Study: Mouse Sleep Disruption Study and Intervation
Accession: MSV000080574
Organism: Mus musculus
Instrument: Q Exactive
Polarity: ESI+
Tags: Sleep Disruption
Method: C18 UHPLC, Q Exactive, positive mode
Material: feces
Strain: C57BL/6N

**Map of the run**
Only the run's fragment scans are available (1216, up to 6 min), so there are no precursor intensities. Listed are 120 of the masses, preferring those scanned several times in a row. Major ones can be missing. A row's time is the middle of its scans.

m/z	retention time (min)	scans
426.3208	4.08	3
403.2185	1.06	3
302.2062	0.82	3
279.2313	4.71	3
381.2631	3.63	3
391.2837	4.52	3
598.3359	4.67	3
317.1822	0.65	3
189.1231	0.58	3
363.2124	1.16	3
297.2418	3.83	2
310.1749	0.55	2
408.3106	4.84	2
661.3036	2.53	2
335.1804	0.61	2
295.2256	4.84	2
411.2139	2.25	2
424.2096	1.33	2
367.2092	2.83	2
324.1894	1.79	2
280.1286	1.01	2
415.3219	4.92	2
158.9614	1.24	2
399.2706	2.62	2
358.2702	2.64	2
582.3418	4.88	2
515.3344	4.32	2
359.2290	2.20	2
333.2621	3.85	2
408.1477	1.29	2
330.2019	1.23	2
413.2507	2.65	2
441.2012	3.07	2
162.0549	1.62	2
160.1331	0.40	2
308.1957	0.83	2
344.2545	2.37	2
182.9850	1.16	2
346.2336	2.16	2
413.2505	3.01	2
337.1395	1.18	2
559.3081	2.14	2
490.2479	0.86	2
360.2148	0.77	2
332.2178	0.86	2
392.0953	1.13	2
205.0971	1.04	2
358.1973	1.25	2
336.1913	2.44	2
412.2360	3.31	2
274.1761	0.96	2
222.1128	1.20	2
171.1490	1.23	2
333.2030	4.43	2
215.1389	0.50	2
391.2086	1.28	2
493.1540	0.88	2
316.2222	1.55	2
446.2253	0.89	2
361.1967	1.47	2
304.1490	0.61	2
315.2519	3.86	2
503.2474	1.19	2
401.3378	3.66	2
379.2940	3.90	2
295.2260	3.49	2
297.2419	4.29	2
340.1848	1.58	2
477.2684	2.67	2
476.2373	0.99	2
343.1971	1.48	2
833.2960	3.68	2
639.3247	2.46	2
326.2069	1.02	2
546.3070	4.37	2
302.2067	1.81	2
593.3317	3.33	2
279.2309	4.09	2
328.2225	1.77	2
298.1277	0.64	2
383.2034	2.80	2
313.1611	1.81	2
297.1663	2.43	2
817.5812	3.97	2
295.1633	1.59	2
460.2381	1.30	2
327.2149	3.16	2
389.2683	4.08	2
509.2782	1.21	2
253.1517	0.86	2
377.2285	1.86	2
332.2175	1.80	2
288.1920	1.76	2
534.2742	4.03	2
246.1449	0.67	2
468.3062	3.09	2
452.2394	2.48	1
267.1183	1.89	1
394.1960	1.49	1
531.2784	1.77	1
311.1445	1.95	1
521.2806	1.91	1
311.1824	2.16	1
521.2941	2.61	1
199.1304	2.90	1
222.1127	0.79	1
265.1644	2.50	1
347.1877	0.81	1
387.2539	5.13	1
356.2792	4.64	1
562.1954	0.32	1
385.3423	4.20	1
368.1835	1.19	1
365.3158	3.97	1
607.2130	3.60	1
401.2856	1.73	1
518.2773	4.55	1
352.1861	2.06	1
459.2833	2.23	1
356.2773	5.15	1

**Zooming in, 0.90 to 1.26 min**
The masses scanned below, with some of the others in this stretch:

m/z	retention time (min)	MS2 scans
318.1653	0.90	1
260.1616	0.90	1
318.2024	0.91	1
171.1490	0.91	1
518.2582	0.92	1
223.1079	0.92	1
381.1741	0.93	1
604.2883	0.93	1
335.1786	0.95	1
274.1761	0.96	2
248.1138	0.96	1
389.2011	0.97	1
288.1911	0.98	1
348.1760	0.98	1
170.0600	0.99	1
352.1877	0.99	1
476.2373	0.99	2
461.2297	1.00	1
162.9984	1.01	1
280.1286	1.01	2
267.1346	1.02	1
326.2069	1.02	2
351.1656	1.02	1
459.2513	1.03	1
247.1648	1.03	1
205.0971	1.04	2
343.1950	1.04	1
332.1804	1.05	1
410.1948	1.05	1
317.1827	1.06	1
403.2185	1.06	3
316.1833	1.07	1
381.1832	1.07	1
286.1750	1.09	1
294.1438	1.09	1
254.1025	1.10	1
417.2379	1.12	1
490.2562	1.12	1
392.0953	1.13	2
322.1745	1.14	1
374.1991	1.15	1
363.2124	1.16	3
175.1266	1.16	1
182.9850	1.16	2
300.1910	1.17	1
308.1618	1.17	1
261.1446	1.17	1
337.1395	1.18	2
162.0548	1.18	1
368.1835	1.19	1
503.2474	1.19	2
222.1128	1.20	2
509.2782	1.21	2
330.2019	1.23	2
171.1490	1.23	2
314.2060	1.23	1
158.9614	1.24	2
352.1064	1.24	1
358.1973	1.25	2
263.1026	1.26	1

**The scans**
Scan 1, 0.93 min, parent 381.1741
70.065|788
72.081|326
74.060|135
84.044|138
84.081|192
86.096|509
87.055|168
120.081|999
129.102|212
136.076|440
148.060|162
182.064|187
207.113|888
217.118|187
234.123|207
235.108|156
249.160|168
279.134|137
Ion formula probably C17H25N4O6+. (p = 0.56).
Annotated peaks: 70.065 C4H8N+; 72.081 C4H10N+; 74.060 C3H8NO+; 84.044 C4H6NO+; 84.081 C5H10N+; 86.096 C5H12N+; 87.055 C3H7N2O+; 120.081 C8H10N+; 136.076 C8H10NO+; 148.060 C5H10NO4+; 207.113 C11H15N2O2+ loss of C6H10N2O4; 217.118 C9H17N2O4+ loss of C8H8N2O2; 234.123 C12H16N3O2+ loss of C5H9NO4; 235.108 C12H15N2O3+ loss of C5H10N2O3; 249.160 C14H21N2O2+ loss of C3H4N2O4; 279.134 C14H19N2O4+ loss of C3H6N2O2
Chance of each structure for C17H24N4O6 [M+H]+: 0.14 Asn-Phe-Thr, CC(O)C(NC(=O)C(Cc1ccccc1)NC(=O)C(N)CC(N)=O)C(=O)O; 0.86 other

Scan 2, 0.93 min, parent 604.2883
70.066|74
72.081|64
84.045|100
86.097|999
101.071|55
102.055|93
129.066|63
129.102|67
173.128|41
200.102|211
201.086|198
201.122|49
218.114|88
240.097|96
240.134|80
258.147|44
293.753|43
Fragments with one fitting formula: 102.055 C4H8NO2+, 101.071 C4H9N2O+, 86.097 C5H12N+, 84.045 C4H6NO+, 72.081 C4H10N+, 70.066 C4H8N+. Commonly read as 86.097 (leucine or isoleucine immonium), though other structures fit. Formula: undetermined. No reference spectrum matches.

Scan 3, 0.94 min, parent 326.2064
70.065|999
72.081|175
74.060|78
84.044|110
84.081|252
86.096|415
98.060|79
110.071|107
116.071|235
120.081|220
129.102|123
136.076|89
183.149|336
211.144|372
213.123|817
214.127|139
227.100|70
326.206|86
Tentatively Ile-Pro-Pro, CCC(C)C(N)C(=O)N1CCCC1C(=O)N1CCCC1C(=O)O or a related isomer (C16H27N3O4, [M+H]+). (p = 0.55). Class: Polypeptides.
Annotated peaks: 70.065 C4H8N+; 72.081 C4H10N+; 74.060 C3H8NO+; 84.044 C4H6NO+; 84.081 C5H10N+; 86.096 C5H12N+; 98.060 C5H8NO+; 110.071 C5H8N3+; 116.071 C5H10NO2+; 120.081 C8H10N+; 136.076 C8H10NO+ loss of C8H18N2O3; 183.149 C10H19N2O+ loss of C6H9NO3; 211.144 C11H19N2O2+ loss of C5H9NO2; 213.123 C10H17N2O3+ loss of C6H11NO; 326.206 precursor

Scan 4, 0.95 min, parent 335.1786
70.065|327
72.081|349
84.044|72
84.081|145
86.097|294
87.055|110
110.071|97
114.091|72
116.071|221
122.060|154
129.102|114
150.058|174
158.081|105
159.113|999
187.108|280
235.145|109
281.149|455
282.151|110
Likely formula C14H26N2O7 ([M+H]+, ion C14H27N2O7+). (p = 0.73).
Annotated peaks: 70.065 C4H8N+; 72.081 C4H10N+; 84.044 C4H6NO+; 84.081 C5H10N+; 86.097 C5H12N+; 87.055 C3H7N2O+; 114.091 C6H12NO+; 116.071 C5H10NO2+; 122.060 C7H8NO+; 158.081 C7H12NO3+ loss of C7H15NO4; 159.113 C7H15N2O2+ loss of C7H12O5; 187.108 C8H15N2O3+ loss of C6H12O4; 235.145 C13H19N2O2+; 281.149 C14H21N2O4+ loss of 3 H2O

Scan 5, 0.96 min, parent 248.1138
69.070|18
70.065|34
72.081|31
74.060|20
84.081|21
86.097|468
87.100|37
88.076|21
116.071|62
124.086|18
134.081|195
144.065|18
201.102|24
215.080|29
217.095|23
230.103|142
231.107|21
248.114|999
Likely formula C11H13N5O2 ([M+H]+, ion C11H14N5O2+).

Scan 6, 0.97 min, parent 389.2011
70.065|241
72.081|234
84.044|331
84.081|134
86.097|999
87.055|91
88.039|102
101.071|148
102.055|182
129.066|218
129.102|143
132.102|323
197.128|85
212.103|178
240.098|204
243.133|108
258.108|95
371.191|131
Precursor loses H2O to 371.191. Fragments with one fitting formula: 129.066 C5H9N2O2+, 102.055 C4H8NO2+, 101.071 C4H9N2O+, 88.039 C3H6NO2+, 87.055 C3H7N2O+, 86.097 C5H12N+, 84.081 C5H10N+, 84.044 C4H6NO+, 72.081 C4H10N+, 70.065 C4H8N+. Commonly read as 86.097 (leucine or isoleucine immonium), 84.044 (glutamate or glutamine fragment), 70.065 (proline immonium), though other structures fit. Formula candidates: C16H29N4O7+, score 0.19. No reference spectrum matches.

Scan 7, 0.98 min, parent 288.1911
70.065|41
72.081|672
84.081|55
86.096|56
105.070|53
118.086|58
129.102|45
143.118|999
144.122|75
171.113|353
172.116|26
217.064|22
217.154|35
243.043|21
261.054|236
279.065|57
Tentatively Ala-Val-Val, CC(N)C(=O)NC(C(=O)NC(C(=O)O)C(C)C)C(C)C or a related isomer (C13H25N3O4, [M+H]+). (p = 0.62).
Annotated peaks: 70.065 C4H8N+; 72.081 C4H10N+; 84.081 C5H10N+; 86.096 C5H12N+; 105.070 C8H9+; 118.086 C5H12NO2+ loss of C8H14N2O2; 143.118 C7H15N2O+ loss of C6H11NO3; 171.113 C8H15N2O2+ loss of C5H11NO2

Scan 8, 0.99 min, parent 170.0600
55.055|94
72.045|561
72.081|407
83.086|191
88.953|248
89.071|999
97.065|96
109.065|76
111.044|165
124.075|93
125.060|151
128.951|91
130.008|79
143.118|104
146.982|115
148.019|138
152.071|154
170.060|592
Ion formula probably C11H8NO+. The call may need more than this one scan. Some main peaks are unassigned, so the spectrum may be mixed.

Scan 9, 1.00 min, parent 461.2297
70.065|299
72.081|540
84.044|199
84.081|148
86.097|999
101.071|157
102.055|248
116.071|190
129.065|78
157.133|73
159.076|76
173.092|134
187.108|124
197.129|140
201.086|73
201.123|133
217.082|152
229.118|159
Fragments with one fitting formula: 173.092 C7H13N2O3+, 159.076 C6H11N2O3+, 129.065 C5H9N2O2+, 116.071 C5H10NO2+, 102.055 C4H8NO2+, 101.071 C4H9N2O+, 86.097 C5H12N+, 84.081 C5H10N+, 84.044 C4H6NO+, 72.081 C4H10N+, 70.065 C4H8N+. Commonly read as 86.097 (leucine or isoleucine immonium), 84.044 (glutamate or glutamine fragment), 70.065 (proline immonium), though other structures fit. Formula: undetermined. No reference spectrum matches.

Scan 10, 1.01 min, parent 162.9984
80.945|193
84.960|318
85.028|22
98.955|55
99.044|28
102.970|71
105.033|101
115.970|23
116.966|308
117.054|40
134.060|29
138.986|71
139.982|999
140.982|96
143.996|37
Likely inorganic or metal-containing ion. This scan alone may not settle the call. (p = 0.75)

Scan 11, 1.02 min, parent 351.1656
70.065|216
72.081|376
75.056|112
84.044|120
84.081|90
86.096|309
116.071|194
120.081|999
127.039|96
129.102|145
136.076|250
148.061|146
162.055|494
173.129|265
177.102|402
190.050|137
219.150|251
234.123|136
Tentatively Gly-Gln-Phe, NCC(=O)NC(CCC(N)=O)C(=O)NC(Cc1ccccc1)C(=O)O or a related isomer (C16H22N4O5, [M+H]+). (p = 0.52). Class: Carboxylic acids and derivatives.
Annotated peaks: 70.065 C4H8N+; 72.081 C4H10N+; 75.056 C2H7N2O+; 84.044 C4H6NO+; 84.081 C5H10N+; 86.096 C5H12N+; 116.071 C5H10NO2+; 120.081 C8H10N+; 127.039 C6H7O3+; 136.076 C8H10NO+; 148.061 C5H10NO4+; 162.055 C9H8NO2+ loss of C7H15N3O3; 173.129 C8H17N2O2+ loss of C8H6N2O3; 177.102 C10H13N2O+ loss of C6H10N2O4; 190.050 C10H8NO3+ loss of C6H15N3O2; 219.150 C13H19N2O+ loss of C3H4N2O4; 234.123 C12H16N3O2+ loss of C4H7NO3
Chance of each structure for C16H22N4O5 [M+H]+: 0.41 Gly-Gln-Phe, NCC(=O)NC(CCC(N)=O)C(=O)NC(Cc1ccccc1)C(=O)O; 0.04 Gly-Phe-Gln, NCC(=O)NC(Cc1ccccc1)C(=O)NC(CCC(N)=O)C(=O)O; 0.55 other

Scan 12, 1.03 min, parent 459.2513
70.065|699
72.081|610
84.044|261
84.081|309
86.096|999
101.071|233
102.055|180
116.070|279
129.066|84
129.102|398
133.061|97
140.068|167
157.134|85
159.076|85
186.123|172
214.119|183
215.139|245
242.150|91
Fragments with one fitting formula: 116.070 C5H10NO2+, 102.055 C4H8NO2+, 101.071 C4H9N2O+, 86.096 C5H12N+, 84.081 C5H10N+, 84.044 C4H6NO+, 72.081 C4H10N+, 70.065 C4H8N+. Commonly read as 86.096 (leucine or isoleucine immonium), 84.081 (lysine or pipecolate immonium), 84.044 (glutamate or glutamine fragment), though other structures fit. Formula: undetermined. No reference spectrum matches.

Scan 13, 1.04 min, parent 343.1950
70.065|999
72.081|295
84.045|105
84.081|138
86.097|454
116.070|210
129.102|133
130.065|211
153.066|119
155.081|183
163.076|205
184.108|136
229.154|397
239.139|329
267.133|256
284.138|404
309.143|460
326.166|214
Formula candidates: C15H27N4O5+, score 0.72; C13H28N4NaO5+, score 0.13. If right, neutral C15H26N4O5, [M+H]+. Assuming C15H27N4O5+: assigned product ions: 267.133 C13H19N2O4+, 239.139 C12H19N2O3+, 229.154 C11H21N2O3+, 184.108 C8H14N3O2+, 163.076 C10H11O2+, 155.081 C7H11N2O2+, 153.066 C7H9N2O2+, 130.065 C9H8N+, 116.070 C5H10NO2+, 86.097 C5H12N+, 84.081 C5H10N+, 84.045 C4H6NO+, 72.081 C4H10N+, 70.065 C4H8N+. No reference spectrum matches.

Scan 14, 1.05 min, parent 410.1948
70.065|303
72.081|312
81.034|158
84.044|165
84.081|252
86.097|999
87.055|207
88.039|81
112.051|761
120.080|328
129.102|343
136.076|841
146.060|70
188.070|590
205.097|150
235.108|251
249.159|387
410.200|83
Fragments with one fitting formula: 120.080 C8H10N+, 88.039 C3H6NO2+, 87.055 C3H7N2O+, 86.097 C5H12N+, 84.081 C5H10N+, 84.044 C4H6NO+, 72.081 C4H10N+, 70.065 C4H8N+. Commonly read as 120.080 (phenylalanine immonium), 86.097 (leucine or isoleucine immonium), 84.081 (lysine or pipecolate immonium), though other structures fit. Formula: undetermined. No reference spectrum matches.

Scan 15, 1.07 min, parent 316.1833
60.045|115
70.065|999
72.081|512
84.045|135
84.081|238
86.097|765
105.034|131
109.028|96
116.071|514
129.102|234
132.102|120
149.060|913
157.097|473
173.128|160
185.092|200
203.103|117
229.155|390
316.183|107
Tentatively Ser-Pro-Ile, CCC(C)C(NC(=O)C1CCCN1C(=O)C(N)CO)C(=O)O or a related isomer (C14H25N3O5, [M+H]+). (p = 0.51).
Annotated peaks: 60.045 C2H6NO+; 70.065 C4H8N+; 72.081 C4H10N+; 84.045 C4H6NO+; 84.081 C5H10N+; 86.097 C5H12N+; 105.034 C7H5O+; 109.028 C6H5O2+; 116.071 C5H10NO2+; 132.102 C6H14NO2+ loss of C8H12N2O3; 149.060 C9H9O2+; 157.097 C7H13N2O2+ loss of C7H13NO3; 173.128 C8H17N2O2+ loss of C6H9NO3; 185.092 C8H13N2O3+ loss of C6H13NO2; 203.103 C8H15N2O4+ loss of C6H11NO; 229.155 C11H21N2O3+ loss of C3H5NO2; 316.183 precursor
Chance of each structure for C14H25N3O5 [M+H]+: 0.14 Ser-Pro-Ile, CCC(C)C(NC(=O)C1CCCN1C(=O)C(N)CO)C(=O)O; 0.86 other

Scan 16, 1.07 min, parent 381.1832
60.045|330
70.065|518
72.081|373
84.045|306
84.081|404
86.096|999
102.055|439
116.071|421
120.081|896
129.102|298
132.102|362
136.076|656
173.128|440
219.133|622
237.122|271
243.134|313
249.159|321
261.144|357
Likely formula C15H28N2O9 ([M+H]+, ion C15H29N2O9+). (p = 0.73).
Annotated peaks: 60.045 C2H6NO+; 70.065 C4H8N+; 72.081 C4H10N+; 84.045 C4H6NO+; 84.081 C5H10N+; 86.096 C5H12N+; 102.055 C4H8NO2+; 116.071 C5H10NO2+; 120.081 C8H10N+; 132.102 C6H14NO2+; 136.076 C8H10NO+; 173.128 C8H17N2O2+; 219.133 C9H19N2O4+ loss of C6H10O5; 237.122 C12H17N2O3+; 243.134 C11H19N2O4+ loss of C4H10O5; 249.159 C14H21N2O2+; 261.144 C11H21N2O5+ loss of C4H8O4

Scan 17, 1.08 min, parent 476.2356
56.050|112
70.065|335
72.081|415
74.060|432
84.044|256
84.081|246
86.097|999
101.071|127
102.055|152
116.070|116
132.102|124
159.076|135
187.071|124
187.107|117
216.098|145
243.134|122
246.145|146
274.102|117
Ion formula probably C18H38NO13+. Another ion of the same compound would help confirm this. (p = 0.66).
Annotated peaks: 56.050 C3H6N+; 70.065 C4H8N+; 72.081 C4H10N+; 74.060 C3H8NO+; 84.044 C4H6NO+; 84.081 C5H10N+; 86.097 C5H12N+; 102.055 C4H8NO2+; 116.070 C5H10NO2+; 132.102 C6H14NO2+

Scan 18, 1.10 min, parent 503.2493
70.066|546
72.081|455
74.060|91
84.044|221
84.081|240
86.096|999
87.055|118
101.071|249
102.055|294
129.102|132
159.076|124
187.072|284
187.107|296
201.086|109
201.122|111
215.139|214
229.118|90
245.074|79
Fragments with one fitting formula: 102.055 C4H8NO2+, 101.071 C4H9N2O+, 87.055 C3H7N2O+, 86.096 C5H12N+, 84.081 C5H10N+, 84.044 C4H6NO+, 74.060 C3H8NO+, 72.081 C4H10N+, 70.066 C4H8N+. Commonly read as 86.096 (leucine or isoleucine immonium), 84.081 (lysine or pipecolate immonium), 84.044 (glutamate or glutamine fragment), though other structures fit. Formula: undetermined. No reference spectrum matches.

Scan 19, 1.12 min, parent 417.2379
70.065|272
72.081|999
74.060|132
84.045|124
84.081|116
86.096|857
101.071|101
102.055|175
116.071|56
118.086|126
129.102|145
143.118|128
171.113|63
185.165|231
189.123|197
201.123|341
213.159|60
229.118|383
Fragments with one fitting formula: 118.086 C5H12NO2+, 116.071 C5H10NO2+, 102.055 C4H8NO2+, 101.071 C4H9N2O+, 86.096 C5H12N+, 84.081 C5H10N+, 84.045 C4H6NO+, 74.060 C3H8NO+, 72.081 C4H10N+, 70.065 C4H8N+. Commonly read as 86.096 (leucine or isoleucine immonium), 70.065 (proline immonium), though other structures fit. Formula candidates: C23H33N2O5+, score 0.24. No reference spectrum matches.

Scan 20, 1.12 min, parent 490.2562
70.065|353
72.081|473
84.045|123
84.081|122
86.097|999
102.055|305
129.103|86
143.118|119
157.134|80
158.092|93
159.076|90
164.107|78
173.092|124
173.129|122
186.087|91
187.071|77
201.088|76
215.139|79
Fragments with one fitting formula: 159.076 C6H11N2O3+, 157.134 C8H17N2O+, 102.055 C4H8NO2+, 86.097 C5H12N+, 84.081 C5H10N+, 84.045 C4H6NO+, 72.081 C4H10N+, 70.065 C4H8N+. Commonly read as 86.097 (leucine or isoleucine immonium), 70.065 (proline immonium), though other structures fit. Formula: undetermined. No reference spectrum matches.

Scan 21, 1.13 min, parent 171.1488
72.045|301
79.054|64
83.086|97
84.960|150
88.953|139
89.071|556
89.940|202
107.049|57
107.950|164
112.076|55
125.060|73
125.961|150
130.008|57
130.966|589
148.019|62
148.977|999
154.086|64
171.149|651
Ion formula probably C9H19N2O+. Some main peaks are unassigned, so the spectrum may be mixed.

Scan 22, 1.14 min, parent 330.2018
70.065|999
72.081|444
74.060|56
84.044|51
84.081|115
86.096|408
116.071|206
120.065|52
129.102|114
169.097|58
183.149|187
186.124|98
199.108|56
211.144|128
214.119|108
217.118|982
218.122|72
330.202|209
Tentatively Ile-Pro-Thr, CCC(C)C(N)C(=O)N1CCCC1C(=O)NC(C(=O)O)C(C)O or a related isomer (C15H27N3O5, [M+H]+). (p = 0.59).
Annotated peaks: 70.065 C4H8N+; 72.081 C4H10N+; 74.060 C3H8NO+; 84.044 C4H6NO+; 84.081 C5H10N+; 86.096 C5H12N+; 116.071 C5H10NO2+; 120.065 C4H10NO3+; 169.097 C8H13N2O2+ loss of C7H15NO3; 183.149 C10H19N2O+ loss of C5H9NO4; 186.124 C8H16N3O2+ loss of C7H12O3; 199.108 C9H15N2O3+ loss of C6H13NO2; 211.144 C11H19N2O2+ loss of C4H9NO3; 214.119 C9H16N3O3+ loss of C6H12O2; 217.118 C9H17N2O4+ loss of C6H11NO; 330.202 precursor

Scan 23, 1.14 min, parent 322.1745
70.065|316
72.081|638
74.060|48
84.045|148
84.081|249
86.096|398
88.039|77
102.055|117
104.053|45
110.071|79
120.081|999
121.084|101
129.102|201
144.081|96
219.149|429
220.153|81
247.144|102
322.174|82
Likely formula C14H25N3O4 ([M+Na]+, ion C14H25N3NaO4+). Another ion of the same compound would help confirm this. (p = 0.86).
Annotated peaks: 70.065 C4H8N+; 72.081 C4H10N+; 74.060 C3H8NO+; 84.045 C4H6NO+; 84.081 C5H10N+; 86.096 C5H12N+; 88.039 C3H6NO2+; 102.055 C4H8NO2+; 110.071 C5H8N3+; 120.081 C8H10N+; 144.081 C10H10N+; 219.149 C13H19N2O+; 247.144 C14H19N2O2+; 322.174 precursor

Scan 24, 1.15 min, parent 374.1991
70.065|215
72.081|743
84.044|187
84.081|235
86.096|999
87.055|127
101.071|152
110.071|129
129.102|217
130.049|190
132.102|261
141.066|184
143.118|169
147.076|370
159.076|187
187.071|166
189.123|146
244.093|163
Fragments with one fitting formula: 130.049 C5H8NO3+, 101.071 C4H9N2O+, 87.055 C3H7N2O+, 86.096 C5H12N+, 84.081 C5H10N+, 84.044 C4H6NO+, 72.081 C4H10N+, 70.065 C4H8N+. Commonly read as 86.096 (leucine or isoleucine immonium), 84.081 (lysine or pipecolate immonium), 84.044 (glutamate or glutamine fragment), though other structures fit. Formula: undetermined. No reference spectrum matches.

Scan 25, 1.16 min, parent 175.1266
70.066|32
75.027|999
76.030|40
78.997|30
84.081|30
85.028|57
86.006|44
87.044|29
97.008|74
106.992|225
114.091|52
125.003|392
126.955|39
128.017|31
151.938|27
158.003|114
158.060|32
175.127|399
Likely formula C8H18N2S ([M+H]+, ion C8H19N2S+). (p = 0.71).
Annotated peaks: 75.027 C3H7S+ loss of C5H12N2; 86.006 C3H4NS+; 175.127 precursor
Chance of each structure for C8H18N2S [M+H]+: 0.39 N-(2-methylsulfanylethyl)piperidin-4-amine, CSCCNC1CCNCC1; 0.61 other

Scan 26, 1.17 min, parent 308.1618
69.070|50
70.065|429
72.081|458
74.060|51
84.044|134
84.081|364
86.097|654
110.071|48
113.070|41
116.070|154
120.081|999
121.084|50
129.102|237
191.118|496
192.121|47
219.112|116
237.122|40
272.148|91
Fragments with one fitting formula: 120.081 C8H10N+, 116.070 C5H10NO2+, 86.097 C5H12N+, 84.081 C5H10N+, 84.044 C4H6NO+, 74.060 C3H8NO+, 72.081 C4H10N+, 70.065 C4H8N+, 69.070 C5H9+. Commonly read as 120.081 (phenylalanine immonium), 86.097 (leucine or isoleucine immonium), 84.081 (lysine or pipecolate immonium), though other structures fit. Formula candidates: C15H22N3O4+, score 0.40. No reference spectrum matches.

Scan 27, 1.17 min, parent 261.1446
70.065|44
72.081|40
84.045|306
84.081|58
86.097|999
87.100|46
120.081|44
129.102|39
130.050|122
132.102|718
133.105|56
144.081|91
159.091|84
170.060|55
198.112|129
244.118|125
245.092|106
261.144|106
Tentatively gamma-Glutamylleucine, CC(C)CC(NC(=O)CCC(N)C(=O)O)C(=O)O or a related isomer (C11H20N2O5, [M+H]+). (p = 0.54). Class: Carboxylic acids and derivatives.
Annotated peaks: 70.065 C4H8N+ loss of C7H13NO5; 72.081 C4H10N+ loss of C7H11NO5; 84.045 C4H6NO+ loss of C7H15NO4; 84.081 C5H10N+ loss of C6H11NO5; 86.097 C5H12N+ loss of C6H9NO5; 120.081 C8H10N+; 130.050 C5H8NO3+ loss of C6H13NO2; 132.102 C6H14NO2+ loss of C5H7NO3; 144.081 C10H10N+; 159.091 C10H11N2+; 198.112 C10H16NO3+ loss of CH5NO2; 244.118 C11H18NO5+ loss of NH3; 261.144 precursor

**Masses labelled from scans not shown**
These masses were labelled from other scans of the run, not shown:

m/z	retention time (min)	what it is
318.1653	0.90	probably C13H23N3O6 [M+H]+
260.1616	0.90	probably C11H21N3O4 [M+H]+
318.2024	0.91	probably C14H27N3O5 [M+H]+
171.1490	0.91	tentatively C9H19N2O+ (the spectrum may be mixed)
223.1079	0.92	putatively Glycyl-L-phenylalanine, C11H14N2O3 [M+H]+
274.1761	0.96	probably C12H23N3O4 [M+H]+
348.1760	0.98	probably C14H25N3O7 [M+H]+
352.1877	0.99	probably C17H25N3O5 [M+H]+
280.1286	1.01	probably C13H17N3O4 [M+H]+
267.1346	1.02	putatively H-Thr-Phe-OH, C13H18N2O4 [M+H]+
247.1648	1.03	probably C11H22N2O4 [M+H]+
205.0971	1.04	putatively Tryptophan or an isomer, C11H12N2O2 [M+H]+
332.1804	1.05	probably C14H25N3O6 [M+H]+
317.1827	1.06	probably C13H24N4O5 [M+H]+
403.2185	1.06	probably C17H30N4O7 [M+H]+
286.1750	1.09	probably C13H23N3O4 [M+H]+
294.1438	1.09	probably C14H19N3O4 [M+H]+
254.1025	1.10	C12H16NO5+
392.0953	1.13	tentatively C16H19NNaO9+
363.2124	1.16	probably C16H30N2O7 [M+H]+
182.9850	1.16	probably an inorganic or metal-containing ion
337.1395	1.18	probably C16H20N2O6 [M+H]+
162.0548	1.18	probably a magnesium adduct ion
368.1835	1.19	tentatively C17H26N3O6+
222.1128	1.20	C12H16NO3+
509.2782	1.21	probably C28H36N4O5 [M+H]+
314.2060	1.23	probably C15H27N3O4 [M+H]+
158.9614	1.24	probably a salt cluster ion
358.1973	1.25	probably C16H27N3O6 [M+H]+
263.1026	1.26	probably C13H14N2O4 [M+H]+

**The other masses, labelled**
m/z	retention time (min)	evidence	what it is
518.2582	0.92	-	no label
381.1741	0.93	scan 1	tentatively C17H25N4O6+
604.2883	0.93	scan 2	no label
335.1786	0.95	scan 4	probably C14H26N2O7 [M+H]+
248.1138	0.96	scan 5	probably C11H13N5O2 [M+H]+
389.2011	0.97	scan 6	no label
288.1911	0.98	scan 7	tentatively Ala-Val-Val or an isomer, C13H25N3O4 [M+H]+
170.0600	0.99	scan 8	tentatively C11H8NO+ (the spectrum may be mixed)
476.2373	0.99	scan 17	tentatively C18H38NO13+
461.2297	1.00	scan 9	no label
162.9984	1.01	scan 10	probably an inorganic or metal-containing ion
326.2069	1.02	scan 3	tentatively Ile-Pro-Pro or an isomer, C16H27N3O4 [M+H]+
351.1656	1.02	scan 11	tentatively Gly-Gln-Phe or an isomer, C16H22N4O5 [M+H]+
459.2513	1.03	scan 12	no label
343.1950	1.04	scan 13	no label
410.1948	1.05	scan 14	no label
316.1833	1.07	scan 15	tentatively Ser-Pro-Ile or an isomer, C14H25N3O5 [M+H]+
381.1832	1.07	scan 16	probably C15H28N2O9 [M+H]+
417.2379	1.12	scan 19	no label
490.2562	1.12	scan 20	no label
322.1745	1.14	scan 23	probably C14H25N3O4 [M+Na]+
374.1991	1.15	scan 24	no label
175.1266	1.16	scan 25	probably C8H18N2S [M+H]+
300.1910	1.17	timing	probably [M+H]+ of the molecule that gives 322.1745 (C14H25N3O4)
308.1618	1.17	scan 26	no label
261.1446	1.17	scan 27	tentatively gamma-Glutamylleucine or an isomer, C11H20N2O5 [M+H]+
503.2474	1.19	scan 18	no label
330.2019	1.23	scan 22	tentatively Ile-Pro-Thr or an isomer, C15H27N3O5 [M+H]+
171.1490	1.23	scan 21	tentatively C9H19N2O+ (the spectrum may be mixed)
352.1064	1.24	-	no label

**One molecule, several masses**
- At 1.14 min, 2 masses probably come from one molecule, C14H25N3O4: 322.1745 [M+Na]+ and 300.1910 [M+H]+.